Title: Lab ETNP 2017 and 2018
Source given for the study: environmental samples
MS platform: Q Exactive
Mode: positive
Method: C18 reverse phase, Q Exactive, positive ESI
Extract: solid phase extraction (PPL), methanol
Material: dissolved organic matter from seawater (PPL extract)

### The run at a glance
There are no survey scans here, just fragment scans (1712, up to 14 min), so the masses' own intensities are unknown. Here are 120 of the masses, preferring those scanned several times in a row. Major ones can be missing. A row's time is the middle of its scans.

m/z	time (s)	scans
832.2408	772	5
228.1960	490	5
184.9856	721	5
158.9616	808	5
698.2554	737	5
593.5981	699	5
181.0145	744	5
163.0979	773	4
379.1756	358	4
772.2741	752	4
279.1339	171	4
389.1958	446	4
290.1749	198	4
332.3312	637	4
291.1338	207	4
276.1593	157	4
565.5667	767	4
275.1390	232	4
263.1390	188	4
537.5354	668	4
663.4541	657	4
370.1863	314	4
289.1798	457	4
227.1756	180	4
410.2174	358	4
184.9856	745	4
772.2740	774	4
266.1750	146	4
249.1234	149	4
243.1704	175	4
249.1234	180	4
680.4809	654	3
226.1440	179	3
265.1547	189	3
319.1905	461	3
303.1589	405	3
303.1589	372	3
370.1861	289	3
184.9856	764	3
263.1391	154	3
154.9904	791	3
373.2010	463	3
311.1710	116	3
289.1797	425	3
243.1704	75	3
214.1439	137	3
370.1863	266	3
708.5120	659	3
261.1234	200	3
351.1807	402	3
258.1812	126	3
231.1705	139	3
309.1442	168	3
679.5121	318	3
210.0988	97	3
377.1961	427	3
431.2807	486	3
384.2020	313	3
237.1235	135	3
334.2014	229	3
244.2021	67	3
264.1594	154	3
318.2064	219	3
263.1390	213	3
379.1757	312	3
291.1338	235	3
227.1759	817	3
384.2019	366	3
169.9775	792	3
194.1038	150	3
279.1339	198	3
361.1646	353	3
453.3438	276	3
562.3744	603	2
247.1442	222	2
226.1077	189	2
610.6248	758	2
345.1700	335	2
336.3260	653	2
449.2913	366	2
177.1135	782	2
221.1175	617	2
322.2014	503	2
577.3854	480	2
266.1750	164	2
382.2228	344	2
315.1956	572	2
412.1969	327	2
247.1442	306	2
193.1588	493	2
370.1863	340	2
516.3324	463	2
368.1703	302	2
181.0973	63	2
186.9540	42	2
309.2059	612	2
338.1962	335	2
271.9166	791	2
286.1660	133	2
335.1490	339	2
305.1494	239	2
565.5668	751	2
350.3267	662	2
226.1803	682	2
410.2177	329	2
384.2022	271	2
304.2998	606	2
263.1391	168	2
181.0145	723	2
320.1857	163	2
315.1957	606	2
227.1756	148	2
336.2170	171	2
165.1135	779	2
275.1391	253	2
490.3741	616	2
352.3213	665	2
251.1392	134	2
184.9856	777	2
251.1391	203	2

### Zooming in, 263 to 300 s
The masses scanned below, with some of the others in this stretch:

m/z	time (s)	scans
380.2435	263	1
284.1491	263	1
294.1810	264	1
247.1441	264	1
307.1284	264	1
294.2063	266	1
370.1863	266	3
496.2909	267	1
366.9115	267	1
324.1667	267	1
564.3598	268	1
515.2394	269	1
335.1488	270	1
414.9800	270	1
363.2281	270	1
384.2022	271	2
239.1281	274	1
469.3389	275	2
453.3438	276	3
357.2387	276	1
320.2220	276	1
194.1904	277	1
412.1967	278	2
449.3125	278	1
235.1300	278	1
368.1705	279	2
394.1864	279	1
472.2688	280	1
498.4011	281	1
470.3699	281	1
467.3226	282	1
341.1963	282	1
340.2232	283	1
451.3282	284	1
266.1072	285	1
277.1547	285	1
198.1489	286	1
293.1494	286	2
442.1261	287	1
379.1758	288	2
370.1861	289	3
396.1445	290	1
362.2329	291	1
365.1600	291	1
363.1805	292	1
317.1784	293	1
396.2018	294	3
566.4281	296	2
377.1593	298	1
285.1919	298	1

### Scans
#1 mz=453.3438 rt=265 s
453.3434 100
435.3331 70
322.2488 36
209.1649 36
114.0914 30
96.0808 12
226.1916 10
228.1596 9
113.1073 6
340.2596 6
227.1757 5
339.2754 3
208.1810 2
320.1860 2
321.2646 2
The ion is C24H45N4O4+. Estimated probability 0.99. Class: Lactams.
Annotated peaks: 453.3434: C24H45N4O4+ precursor | 435.3331: C24H43N4O3+ (loss of H2O) | 340.2596: C18H34N3O3+ | 339.2754: C18H35N4O2+ | 322.2488: C18H32N3O2+ | 228.1596: C12H22NO3+ | 227.1757: C12H23N2O2+ | 226.1916: C12H24N3O+ | 209.1649: C12H21N2O+ | 114.0914: C6H12NO+ | 113.1073: C6H13N2+ | 96.0808: C6H10N+

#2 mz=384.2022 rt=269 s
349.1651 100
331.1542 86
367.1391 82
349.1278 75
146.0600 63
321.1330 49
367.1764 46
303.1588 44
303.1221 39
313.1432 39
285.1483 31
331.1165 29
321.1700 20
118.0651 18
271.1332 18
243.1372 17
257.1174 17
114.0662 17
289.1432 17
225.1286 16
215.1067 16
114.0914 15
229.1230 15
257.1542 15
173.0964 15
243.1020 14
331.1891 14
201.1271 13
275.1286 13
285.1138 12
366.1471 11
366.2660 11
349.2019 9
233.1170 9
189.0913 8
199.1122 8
The ion is C19H30NO7+. Estimated probability 1.00.
Annotated peaks: 367.1764: C19H27O7+ (loss of NH3) | 349.1651: C19H25O6+ (loss of H2O + NH3) | 331.1542: C19H23O5+ (loss of 2 H2O + NH3) | 321.1700: C18H25O5+ (loss of CH5NO2) | 321.1330: C17H21O6+ | 313.1432: C19H21O4+ | 303.1588: C18H23O4+ | 303.1221: C17H19O5+ | 289.1432: C17H21O4+ | 285.1483: C18H21O3+ | 275.1286: C16H19O4+ | 271.1332: C17H19O3+ | 257.1542: C17H21O2+ | 257.1174: C16H17O3+ | 243.1372: C16H19O2+ | 233.1170: C14H17O3+ | 201.1271: C14H17O+ | 199.1122: C14H15O+ | 189.0913: C12H13O2+ | 173.0964: C12H13O+

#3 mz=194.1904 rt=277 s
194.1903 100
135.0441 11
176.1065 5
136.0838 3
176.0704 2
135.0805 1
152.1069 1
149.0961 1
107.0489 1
Ion formula probably C13H24N+.

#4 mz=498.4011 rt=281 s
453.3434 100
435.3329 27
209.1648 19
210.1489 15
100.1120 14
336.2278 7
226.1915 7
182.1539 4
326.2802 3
Ion formula probably C25H56NO8+. The call may need more than this one scan. Estimated probability 0.56.
Candidates for C25H52O8 [M+NH4]+, with the chance of each: CCCCCCCCCCCOCCOCCOCCOCCOCCOCCOCCO 0.35 | none of these 0.65
Annotated peaks: 453.3434: C23H49O8+ (loss of C2H7N) | 435.3329: C23H47O7+ | 210.1489: C12H20NO2+ | 182.1539: C11H20NO+

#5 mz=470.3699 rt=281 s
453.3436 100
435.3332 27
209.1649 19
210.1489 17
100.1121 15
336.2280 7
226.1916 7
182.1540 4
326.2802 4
Tentatively O=C1CCCCC(=O)NCCCCCCNC(=O)CCCCC(=O)NCCCCCCN1 (C24H44N4O4, [M+NH4]+). Estimated probability 0.68. Class: Lactams.
Candidates for C24H44N4O4 [M+NH4]+, with the chance of each: O=C1CCCCC(=O)NCCCCCCNC(=O)CCCCC(=O)NCCCCCCN1 0.68 | none of these 0.32
Annotated peaks: 453.3436: C24H45N4O4+ (loss of NH3) | 435.3332: C24H43N4O3+ (loss of H2O + NH3) | 226.1916: C12H24N3O+ | 210.1489: C12H20NO2+ | 209.1649: C12H21N2O+ | 182.1540: C11H20NO+ | 100.1121: C6H14N+

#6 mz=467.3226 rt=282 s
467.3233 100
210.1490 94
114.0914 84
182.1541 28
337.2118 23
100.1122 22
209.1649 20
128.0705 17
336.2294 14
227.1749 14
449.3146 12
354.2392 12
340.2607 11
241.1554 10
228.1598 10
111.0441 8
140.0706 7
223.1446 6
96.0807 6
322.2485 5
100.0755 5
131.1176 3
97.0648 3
Likely formula C24H42N4O5 ([M+H]+, ion C24H43N4O5+). Estimated probability 0.82.
Annotated peaks: 467.3233: C24H43N4O5+ precursor | 354.2392: C18H32N3O4+ | 337.2118: C18H29N2O4+ | 322.2485: C18H32N3O2+ | 241.1554: C12H21N2O3+ | 228.1598: C12H22NO3+ | 227.1749: C12H23N2O2+ | 223.1446: C12H19N2O2+ | 210.1490: C12H20NO2+ | 209.1649: C12H21N2O+ | 182.1541: C11H20NO+ | 140.0706: C7H10NO2+ | 128.0705: C6H10NO2+ | 114.0914: C6H12NO+ | 111.0441: C6H7O2+ | 100.1122: C6H14N+ | 100.0755: C5H10NO+ | 96.0807: C6H10N+

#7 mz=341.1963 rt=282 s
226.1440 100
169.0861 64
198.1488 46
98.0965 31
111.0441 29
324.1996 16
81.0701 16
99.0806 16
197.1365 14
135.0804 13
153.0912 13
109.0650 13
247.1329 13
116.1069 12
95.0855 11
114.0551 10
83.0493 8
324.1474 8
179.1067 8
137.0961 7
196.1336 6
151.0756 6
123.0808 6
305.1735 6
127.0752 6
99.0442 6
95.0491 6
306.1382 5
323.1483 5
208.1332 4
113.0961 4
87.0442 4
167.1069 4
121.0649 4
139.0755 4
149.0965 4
Ion formula probably C18H29O6+.

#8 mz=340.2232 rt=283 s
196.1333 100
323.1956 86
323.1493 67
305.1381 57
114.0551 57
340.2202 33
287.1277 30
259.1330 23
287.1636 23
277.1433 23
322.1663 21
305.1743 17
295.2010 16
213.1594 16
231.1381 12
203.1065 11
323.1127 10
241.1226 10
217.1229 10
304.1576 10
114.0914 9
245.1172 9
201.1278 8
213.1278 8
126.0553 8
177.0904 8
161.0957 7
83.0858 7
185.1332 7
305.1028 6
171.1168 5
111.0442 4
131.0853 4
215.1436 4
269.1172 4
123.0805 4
Ion formula probably C17H30N3O4+. A better scan would help confirm this.

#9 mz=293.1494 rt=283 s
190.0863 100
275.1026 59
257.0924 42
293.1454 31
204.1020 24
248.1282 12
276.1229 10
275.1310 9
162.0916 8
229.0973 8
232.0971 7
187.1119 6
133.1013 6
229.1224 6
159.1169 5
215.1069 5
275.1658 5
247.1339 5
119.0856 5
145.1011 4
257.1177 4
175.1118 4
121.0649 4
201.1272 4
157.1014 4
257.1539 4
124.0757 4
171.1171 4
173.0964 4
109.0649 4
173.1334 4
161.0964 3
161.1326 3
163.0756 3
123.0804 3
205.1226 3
Likely calcium adduct ion: CaC9H25N4O4+. Estimated probability 0.59.

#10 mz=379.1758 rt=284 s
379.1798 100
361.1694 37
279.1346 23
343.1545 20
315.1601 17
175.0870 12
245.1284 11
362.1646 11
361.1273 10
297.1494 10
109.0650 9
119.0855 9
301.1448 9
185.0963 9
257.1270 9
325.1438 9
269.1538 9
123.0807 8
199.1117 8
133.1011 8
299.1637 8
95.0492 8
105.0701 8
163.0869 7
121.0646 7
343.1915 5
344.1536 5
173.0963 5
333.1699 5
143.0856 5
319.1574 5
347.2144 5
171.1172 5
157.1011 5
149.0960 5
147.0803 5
Losses from the precursor: 2 H2O to 343.1545, 3 H2O to 325.1438, CH2O2 + H2O to 315.1601, C6H12O6 to 199.1117. By mass alone: 171.1172 C13H15+, 157.1011 C12H13+, 149.0960 C10H13O+, 143.0856 C11H11+, 133.1011 C10H13+, 123.0807 C8H11O+, 121.0646 C8H9O+, 119.0855 C9H11+, 109.0650 C7H9O+, 105.0701 C8H9+, 95.0492 C6H7O+. Formula: undetermined. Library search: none.

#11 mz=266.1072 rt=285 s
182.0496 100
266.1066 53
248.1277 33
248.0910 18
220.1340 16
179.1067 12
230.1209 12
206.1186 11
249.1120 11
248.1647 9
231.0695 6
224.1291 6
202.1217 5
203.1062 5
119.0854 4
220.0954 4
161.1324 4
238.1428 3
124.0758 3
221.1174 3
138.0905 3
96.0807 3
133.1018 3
Likely formula C11H15N5OS ([M+H]+, ion C11H16N5OS+).

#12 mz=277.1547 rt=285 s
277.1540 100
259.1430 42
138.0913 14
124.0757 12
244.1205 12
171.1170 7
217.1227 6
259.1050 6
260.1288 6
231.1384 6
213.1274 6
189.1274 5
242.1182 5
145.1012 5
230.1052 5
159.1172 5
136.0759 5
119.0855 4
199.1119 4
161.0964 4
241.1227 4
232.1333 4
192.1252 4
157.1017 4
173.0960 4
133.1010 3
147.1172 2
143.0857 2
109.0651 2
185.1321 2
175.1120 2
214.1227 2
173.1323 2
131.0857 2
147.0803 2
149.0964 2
The ion is C15H21N2O3+. Estimated probability 0.99.
Annotated peaks: 277.1540: C15H21N2O3+ precursor | 260.1288: C15H18NO3+ (loss of NH3) | 244.1205: C14H16N2O2+• | 242.1182: C15H16NO2+ (loss of H2O + NH3) | 232.1333: C14H18NO2+ (loss of CH3NO) | 230.1052: C13H14N2O2+• | 217.1227: C14H17O2+ (loss of CH4N2O) | 214.1227: C14H16NO+ (loss of CH5NO2) | 199.1119: C14H15O+ (loss of CH6N2O2) | 192.1252: C11H16N2O+• | 189.1274: C13H17O+ (loss of C2H4N2O2) | 185.1321: C14H17+ (loss of CH4N2O3) | 175.1120: C12H15O+ | 173.1323: C13H17+ | 173.0960: C12H13O+ | 171.1170: C13H15+ | 161.0964: C11H13O+ | 159.1172: C12H15+ | 157.1017: C12H13+ | 149.0964: C10H13O+ | 147.1172: C11H15+ | 147.0803: C10H11O+ | 145.1012: C11H13+ | 143.0857: C11H11+ | 138.0913: C8H12NO+ | 136.0759: C8H10NO+ | 133.1010: C10H13+ | 131.0857: C10H11+ | 124.0757: C7H10NO+ | 119.0855: C9H11+ | 109.0651: C7H9O+

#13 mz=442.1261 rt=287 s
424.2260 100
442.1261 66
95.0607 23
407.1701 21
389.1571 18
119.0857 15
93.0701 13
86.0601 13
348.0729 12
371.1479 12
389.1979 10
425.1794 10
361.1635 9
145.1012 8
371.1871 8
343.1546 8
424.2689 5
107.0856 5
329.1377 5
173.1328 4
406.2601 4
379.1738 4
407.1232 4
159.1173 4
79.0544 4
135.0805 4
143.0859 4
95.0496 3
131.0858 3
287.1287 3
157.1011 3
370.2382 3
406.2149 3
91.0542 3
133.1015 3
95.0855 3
By mass alone: 145.1012 C11H13+, 119.0857 C9H11+, 95.0607 C5H7N2+, 93.0701 C7H9+, 86.0601 C4H8NO+. Formula: undetermined. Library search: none.

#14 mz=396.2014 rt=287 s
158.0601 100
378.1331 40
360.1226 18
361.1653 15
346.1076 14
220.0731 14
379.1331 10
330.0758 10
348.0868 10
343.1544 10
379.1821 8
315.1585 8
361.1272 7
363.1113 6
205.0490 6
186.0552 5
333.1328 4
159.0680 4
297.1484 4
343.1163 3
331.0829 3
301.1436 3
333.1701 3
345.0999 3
Ion formula probably C20H30NO7+. A better scan would help confirm this. Estimated probability 0.86.
Annotated peaks: 361.1653: C20H25O6+ (loss of H2O + NH3) | 343.1544: C20H23O5+ (loss of 2 H2O + NH3) | 333.1328: C18H21O6+ | 315.1585: C19H23O4+ | 220.0731: C12H12O4+• | 205.0490: C11H9O4+ | 186.0552: C11H8NO2+ | 158.0601: C10H8NO+

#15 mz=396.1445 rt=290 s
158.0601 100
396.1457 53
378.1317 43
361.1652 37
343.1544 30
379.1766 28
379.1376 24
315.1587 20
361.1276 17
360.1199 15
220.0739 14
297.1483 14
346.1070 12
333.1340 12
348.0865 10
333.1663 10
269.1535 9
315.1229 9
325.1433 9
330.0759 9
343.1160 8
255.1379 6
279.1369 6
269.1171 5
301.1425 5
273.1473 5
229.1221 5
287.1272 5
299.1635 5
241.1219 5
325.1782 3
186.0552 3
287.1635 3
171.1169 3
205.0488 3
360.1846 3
Likely formula C22H21NO6 ([M+H]+, ion C22H22NO6+).

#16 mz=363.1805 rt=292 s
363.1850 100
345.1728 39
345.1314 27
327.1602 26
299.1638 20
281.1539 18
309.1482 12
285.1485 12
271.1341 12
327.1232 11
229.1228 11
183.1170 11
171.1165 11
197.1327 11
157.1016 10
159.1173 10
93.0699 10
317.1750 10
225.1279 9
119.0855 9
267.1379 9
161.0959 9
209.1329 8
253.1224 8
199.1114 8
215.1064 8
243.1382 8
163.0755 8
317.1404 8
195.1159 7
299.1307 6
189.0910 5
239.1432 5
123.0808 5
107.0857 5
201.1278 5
Losses from the precursor: 2 H2O to 327.1602, 3 H2O to 309.1482, CH2O2 + H2O to 299.1638, C6H12O6 to 183.1170. By mass alone: 171.1165 C13H15+, 159.1173 C12H15+, 157.1016 C12H13+, 123.0808 C8H11O+, 119.0855 C9H11+, 107.0857 C8H11+, 93.0699 C7H9+. Formula: undetermined. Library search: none.

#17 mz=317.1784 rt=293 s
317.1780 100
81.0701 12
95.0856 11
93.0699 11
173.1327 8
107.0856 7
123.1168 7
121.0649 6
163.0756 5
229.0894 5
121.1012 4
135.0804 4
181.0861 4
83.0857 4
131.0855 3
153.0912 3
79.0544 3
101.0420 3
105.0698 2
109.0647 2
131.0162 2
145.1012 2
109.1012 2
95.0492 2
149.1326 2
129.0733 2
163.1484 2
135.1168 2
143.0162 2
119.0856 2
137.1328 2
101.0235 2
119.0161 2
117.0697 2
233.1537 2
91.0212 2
Formula candidates: C16H29O4S+ 0.51. The first would be C16H28O4S as [M+H]+. Assuming C16H29O4S+: assigned ions: 233.1537 C15H21O2+, 229.0894 C11H17O3S+, 181.0861 C10H13O3+, 173.1327 C13H17+, 163.1484 C12H19+, 163.0756 C10H11O2+, 153.0912 C9H13O2+, 149.1326 C11H17+, 145.1012 C11H13+, 143.0162 C6H7O2S+, 137.1328 C10H17+, 135.1168 C10H15+, 135.0804 C9H11O+, 131.0855 C10H11+, 131.0162 C5H7O2S+, 129.0733 C7H13S+, 123.1168 C9H15+, 121.1012 C9H13+, 121.0649 C8H9O+, 119.0856 C9H11+, 119.0161 C4H7O2S+, 117.0697 C9H9+, 109.1012 C8H13+, 109.0647 C7H9O+, 107.0856 C8H11+, 105.0698 C8H9+, 101.0420 C5H9S+, 101.0235 C4H5O3+, 95.0856 C7H11+, 95.0492 C6H7O+, 93.0699 C7H9+, 91.0212 C3H7OS+, 83.0857 C6H11+, 81.0701 C6H9+, 79.0544 C6H7+. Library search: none.

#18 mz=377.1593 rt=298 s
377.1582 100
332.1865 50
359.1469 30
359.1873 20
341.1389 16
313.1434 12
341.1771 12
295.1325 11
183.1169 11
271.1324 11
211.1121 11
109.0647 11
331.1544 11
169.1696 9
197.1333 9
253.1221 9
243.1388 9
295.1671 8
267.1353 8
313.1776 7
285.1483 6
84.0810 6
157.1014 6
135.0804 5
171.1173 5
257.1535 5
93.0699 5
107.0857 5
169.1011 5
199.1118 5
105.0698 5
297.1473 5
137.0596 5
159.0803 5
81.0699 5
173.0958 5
Losses from the precursor: 2 H2O to 341.1389, CH2O2 to 331.1544, CH2O2 + H2O to 313.1434. By mass alone: 171.1173 C13H15+, 169.1696 C10H21N2+, 169.1011 C13H13+, 157.1014 C12H13+, 135.0804 C9H11O+, 109.0647 C7H9O+, 107.0857 C8H11+, 105.0698 C8H9+, 93.0699 C7H9+, 84.0810 C5H10N+, 81.0699 C6H9+. Formula: undetermined. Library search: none.

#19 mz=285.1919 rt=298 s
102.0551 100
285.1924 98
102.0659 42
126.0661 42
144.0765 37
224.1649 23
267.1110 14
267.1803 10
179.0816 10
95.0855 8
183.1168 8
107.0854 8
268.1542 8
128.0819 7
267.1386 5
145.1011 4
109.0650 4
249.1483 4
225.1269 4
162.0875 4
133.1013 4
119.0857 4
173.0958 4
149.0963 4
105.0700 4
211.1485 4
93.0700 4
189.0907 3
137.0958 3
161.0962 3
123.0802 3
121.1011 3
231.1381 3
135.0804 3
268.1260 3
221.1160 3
Ion formula probably C13H25N4O3+. Estimated probability 0.67.
Annotated peaks: 285.1924: C13H25N4O3+ precursor | 162.0875: C5H12N3O3+ | 145.1011: C11H13+ | 144.0765: C5H10N3O2+ | 133.1013: C10H13+ | 128.0819: C5H10N3O+ | 126.0661: C5H8N3O+ | 109.0650: C7H9O+ | 107.0854: C8H11+ | 102.0659: C3H8N3O+ | 102.0551: C4H8NO2+ | 95.0855: C7H11+

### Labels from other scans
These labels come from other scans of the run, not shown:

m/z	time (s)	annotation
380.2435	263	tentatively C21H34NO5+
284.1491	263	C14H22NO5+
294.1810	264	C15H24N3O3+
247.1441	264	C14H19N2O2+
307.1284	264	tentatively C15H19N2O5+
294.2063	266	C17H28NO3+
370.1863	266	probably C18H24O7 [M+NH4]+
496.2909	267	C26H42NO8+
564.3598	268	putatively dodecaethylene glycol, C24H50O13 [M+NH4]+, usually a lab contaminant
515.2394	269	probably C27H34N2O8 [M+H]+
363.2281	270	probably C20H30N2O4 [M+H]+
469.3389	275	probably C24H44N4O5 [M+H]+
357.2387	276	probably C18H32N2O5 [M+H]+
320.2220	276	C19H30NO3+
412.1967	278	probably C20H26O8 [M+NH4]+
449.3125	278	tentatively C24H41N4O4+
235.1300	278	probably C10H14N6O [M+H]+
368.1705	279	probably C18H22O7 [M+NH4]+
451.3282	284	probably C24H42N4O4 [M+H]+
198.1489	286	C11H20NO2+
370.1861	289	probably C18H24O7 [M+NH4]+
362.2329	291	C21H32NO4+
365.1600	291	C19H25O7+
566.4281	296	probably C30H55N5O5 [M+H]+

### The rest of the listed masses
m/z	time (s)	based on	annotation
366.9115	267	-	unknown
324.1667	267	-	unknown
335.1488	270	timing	probably [M+H-H2O]+ of the molecule that gives 370.1863 (C18H24O7)
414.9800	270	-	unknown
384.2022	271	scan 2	C19H30NO7+
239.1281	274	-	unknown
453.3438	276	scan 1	C24H45N4O4+
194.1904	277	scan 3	tentatively C13H24N+
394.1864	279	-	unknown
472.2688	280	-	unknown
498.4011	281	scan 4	tentatively C25H56NO8+
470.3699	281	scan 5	tentatively O=C1CCCCC(=O)NCCCCCCNC(=O)CCCCC(=O)NCCCCCCN1, C24H44N4O4 [M+NH4]+, usually a lab contaminant
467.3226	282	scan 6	probably C24H42N4O5 [M+H]+
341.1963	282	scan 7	tentatively C18H29O6+
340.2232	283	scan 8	tentatively C17H30N3O4+
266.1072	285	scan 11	probably C11H15N5OS [M+H]+
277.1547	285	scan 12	C15H21N2O3+
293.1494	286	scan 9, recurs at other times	probably a calcium adduct ion (perhaps background, or a peak's tail)
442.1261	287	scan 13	unknown
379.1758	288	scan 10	unknown
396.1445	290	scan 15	probably C22H21NO6 [M+H]+
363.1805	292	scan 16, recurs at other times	unknown (perhaps background, or a peak's tail)
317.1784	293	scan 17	unknown
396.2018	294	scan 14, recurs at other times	tentatively C20H30NO7+ (perhaps background, or a peak's tail)
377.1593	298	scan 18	unknown
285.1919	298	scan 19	tentatively C13H25N4O3+

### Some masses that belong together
- At 266 s, 2 masses probably come from one molecule, C18H24O7: 370.1863 [M+NH4]+ and 335.1488 [M+H-H2O]+.